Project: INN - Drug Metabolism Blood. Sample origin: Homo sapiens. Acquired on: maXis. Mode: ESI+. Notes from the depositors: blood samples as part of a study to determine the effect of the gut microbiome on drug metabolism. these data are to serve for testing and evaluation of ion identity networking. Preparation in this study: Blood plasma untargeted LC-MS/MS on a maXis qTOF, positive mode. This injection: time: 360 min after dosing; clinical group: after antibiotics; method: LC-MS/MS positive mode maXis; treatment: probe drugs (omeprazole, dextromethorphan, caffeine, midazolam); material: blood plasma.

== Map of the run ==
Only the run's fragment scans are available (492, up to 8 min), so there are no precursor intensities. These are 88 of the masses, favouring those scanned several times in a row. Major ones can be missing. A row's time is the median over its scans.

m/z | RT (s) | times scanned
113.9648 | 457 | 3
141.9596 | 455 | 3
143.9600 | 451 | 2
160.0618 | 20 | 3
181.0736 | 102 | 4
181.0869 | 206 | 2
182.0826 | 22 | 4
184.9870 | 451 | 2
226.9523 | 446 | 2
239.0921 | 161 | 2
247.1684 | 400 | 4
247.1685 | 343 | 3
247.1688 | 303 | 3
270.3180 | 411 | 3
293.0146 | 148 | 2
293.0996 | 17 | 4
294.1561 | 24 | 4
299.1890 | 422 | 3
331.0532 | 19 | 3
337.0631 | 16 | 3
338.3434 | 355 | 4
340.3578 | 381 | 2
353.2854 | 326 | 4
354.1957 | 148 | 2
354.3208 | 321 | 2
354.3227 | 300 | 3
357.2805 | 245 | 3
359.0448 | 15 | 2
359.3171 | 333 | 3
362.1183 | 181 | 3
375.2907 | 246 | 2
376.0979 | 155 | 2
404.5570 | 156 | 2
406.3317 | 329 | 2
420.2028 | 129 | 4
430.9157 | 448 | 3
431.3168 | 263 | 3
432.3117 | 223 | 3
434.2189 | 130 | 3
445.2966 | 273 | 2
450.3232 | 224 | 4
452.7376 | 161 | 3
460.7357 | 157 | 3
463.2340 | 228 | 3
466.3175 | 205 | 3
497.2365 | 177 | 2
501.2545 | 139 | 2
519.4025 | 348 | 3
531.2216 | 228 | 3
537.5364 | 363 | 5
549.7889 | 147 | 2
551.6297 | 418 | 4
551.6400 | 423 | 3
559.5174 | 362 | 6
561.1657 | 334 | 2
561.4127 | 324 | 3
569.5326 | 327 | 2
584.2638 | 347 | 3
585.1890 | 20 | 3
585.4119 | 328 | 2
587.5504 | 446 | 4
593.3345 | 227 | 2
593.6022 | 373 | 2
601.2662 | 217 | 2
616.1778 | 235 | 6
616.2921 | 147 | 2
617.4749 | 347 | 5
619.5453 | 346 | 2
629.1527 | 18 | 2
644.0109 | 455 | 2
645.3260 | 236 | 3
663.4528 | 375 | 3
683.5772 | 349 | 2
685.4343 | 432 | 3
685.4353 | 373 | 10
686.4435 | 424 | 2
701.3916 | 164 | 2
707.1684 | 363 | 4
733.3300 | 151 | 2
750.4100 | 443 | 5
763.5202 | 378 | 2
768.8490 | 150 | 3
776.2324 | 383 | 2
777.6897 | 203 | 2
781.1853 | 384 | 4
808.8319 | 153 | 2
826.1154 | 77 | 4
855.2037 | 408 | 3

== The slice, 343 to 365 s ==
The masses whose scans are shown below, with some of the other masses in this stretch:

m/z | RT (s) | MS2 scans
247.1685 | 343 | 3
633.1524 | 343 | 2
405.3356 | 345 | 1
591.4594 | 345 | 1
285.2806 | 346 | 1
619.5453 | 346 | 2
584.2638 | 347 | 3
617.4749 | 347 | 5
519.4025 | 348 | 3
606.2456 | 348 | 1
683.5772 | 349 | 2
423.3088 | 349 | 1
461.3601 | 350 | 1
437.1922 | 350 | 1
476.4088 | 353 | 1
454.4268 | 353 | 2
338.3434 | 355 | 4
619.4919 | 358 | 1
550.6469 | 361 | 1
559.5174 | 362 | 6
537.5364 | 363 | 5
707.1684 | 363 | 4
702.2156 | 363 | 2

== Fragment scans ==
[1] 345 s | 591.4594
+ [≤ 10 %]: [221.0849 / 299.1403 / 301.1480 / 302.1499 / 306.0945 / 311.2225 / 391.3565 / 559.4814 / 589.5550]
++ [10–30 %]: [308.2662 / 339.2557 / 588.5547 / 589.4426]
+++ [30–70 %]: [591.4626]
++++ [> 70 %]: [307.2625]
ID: Tentative composition C36H63O6+. A better scan would help confirm this.

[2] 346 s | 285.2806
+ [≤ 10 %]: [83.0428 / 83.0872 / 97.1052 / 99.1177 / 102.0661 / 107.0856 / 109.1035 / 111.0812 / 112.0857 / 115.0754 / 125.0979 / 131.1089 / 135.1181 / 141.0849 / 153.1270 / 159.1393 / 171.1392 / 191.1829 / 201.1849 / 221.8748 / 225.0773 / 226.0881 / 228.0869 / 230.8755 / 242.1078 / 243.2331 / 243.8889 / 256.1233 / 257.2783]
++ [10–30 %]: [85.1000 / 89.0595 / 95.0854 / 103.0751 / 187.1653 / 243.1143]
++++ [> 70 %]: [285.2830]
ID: Precursor loses C3H6 to 243.2331. Small ions: 99.1177 C7H15+, 89.0595 C4H9O2+, 85.1000 C6H13+, 83.0872 C6H11+. Possible markers: 89.0595 (polyethylene glycol unit). No formula scored well. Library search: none.

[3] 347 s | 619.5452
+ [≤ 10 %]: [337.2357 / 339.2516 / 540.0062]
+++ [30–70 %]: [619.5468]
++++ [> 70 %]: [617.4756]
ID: Reads as inorganic or metal-containing ion. A better scan would help confirm this.

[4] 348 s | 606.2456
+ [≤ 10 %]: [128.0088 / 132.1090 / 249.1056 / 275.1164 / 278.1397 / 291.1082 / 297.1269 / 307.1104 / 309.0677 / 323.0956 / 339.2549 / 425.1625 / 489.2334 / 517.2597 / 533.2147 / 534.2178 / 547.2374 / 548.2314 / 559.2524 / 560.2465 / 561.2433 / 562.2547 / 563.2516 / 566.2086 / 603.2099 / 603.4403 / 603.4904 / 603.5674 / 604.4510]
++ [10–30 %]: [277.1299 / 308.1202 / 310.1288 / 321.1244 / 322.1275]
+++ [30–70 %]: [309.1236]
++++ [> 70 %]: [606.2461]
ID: Ranked ion formulas (unconfirmed): C26H40NO15+, score 0.10. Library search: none.

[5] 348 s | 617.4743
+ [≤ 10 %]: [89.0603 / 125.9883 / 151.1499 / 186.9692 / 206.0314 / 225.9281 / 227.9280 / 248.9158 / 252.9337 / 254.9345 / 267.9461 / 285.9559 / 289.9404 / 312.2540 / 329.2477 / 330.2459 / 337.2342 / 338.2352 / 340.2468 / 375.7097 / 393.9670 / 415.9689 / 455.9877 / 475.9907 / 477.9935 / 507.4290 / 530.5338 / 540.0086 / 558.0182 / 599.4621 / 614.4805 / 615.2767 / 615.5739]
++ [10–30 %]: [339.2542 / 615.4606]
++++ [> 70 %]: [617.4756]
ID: Tentative composition C36H66NaO6+. A better scan would help confirm this.

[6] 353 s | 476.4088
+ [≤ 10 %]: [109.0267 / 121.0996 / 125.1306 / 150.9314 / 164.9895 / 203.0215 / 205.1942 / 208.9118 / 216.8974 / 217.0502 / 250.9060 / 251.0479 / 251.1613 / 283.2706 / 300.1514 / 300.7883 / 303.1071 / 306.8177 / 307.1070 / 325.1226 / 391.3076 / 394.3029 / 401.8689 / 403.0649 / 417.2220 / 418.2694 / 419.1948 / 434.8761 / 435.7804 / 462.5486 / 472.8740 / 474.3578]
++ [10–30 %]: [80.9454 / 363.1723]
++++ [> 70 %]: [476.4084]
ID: The ion is C28H55NNaO3+. This ion alone may not settle the call.

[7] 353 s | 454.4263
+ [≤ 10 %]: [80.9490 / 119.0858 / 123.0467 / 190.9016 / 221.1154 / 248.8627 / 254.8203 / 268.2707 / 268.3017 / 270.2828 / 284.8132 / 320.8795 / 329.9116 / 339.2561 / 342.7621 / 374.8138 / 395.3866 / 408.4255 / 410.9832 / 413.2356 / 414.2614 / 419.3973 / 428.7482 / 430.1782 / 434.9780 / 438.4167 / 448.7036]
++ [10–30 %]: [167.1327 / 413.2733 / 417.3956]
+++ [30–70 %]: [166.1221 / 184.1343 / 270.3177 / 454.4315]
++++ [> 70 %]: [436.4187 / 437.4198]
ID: Precursor loses H2O to 436.4187. Ranked ion formulas (unconfirmed): C28H56NO3+, score 0.93. Top candidate: [M+H]+ of C28H55NO3. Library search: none.

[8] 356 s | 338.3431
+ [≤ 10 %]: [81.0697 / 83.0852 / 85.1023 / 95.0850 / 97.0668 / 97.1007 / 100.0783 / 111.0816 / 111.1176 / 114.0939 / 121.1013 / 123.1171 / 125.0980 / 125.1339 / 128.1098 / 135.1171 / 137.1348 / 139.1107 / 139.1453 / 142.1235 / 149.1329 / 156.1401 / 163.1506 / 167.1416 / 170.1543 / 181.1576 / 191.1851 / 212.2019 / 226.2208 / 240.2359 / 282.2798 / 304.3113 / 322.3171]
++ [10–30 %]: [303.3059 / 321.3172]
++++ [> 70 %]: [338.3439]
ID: C22H44NO+; most likely C22H43NO as [M+H]+. No structure assigned. Likely class: Fatty Acyls.

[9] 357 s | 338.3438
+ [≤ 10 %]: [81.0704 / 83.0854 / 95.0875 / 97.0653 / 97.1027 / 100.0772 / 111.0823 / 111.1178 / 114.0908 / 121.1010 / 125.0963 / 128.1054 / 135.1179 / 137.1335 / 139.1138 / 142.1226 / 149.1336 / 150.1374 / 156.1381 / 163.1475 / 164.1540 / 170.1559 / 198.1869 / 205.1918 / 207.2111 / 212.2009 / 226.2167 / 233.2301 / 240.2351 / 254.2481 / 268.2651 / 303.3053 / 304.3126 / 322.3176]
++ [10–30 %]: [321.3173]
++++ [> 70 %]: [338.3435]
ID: C22H43NO, seen as [M+H]+: FA 22:1 amide. Compound class: fatty acid amide.

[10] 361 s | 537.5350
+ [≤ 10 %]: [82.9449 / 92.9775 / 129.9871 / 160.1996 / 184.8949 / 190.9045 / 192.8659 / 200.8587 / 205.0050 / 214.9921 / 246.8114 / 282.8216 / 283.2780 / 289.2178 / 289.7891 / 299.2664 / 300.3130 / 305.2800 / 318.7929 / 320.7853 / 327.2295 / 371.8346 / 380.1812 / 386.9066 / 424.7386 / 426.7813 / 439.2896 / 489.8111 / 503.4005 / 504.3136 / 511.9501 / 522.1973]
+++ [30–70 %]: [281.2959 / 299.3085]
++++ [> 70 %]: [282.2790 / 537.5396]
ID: Tentative composition C34H69N2O2+. Likely class: Fatty Acyls.
Chance of each structure for C34H68N2O2 [M+H]+: N-[2-(hexadecanoylamino)ethyl]hexadecanamide, CCCCCCCCCCCCCCCC(=O)NCCNC(=O)CCCCCCCCCCCCCCC (0.39) | 2-hexyl-N-[2-(2-hexyldecanoylamino)ethyl]decanamide, CCCCCCCCC(CCCCCC)C(=O)NCCNC(=O)C(CCCCCC)CCCCCCCC (0.04) | something else (0.57)

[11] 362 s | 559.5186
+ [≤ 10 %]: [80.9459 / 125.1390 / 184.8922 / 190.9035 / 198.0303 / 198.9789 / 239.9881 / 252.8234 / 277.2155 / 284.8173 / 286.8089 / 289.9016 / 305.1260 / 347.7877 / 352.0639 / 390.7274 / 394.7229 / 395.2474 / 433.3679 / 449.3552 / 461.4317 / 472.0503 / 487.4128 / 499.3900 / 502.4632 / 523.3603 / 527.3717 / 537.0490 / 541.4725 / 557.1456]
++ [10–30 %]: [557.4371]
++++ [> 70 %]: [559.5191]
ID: Tentative composition C34H68N2NaO2+. This ion alone may not settle the call.

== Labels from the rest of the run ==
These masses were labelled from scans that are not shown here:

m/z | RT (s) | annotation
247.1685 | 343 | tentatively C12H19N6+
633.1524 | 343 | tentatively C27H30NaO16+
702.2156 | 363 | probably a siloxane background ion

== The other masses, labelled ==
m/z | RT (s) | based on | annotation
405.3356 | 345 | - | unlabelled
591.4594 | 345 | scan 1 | tentatively C36H63O6+
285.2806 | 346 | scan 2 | unlabelled
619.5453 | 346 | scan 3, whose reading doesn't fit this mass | unlabelled
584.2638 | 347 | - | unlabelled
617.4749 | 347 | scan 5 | tentatively C36H66NaO6+
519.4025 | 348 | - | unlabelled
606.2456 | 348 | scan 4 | unlabelled
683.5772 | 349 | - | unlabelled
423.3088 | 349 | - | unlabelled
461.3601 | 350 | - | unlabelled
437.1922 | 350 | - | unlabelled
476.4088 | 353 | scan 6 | probably C28H55NNaO3+
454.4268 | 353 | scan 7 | unlabelled
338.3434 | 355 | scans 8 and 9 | putatively FA 22:1 amide, C22H43NO [M+H]+, usually a lab contaminant
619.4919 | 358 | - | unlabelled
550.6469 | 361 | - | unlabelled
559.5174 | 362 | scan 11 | tentatively C34H68N2NaO2+
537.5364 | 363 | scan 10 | tentatively C34H69N2O2+
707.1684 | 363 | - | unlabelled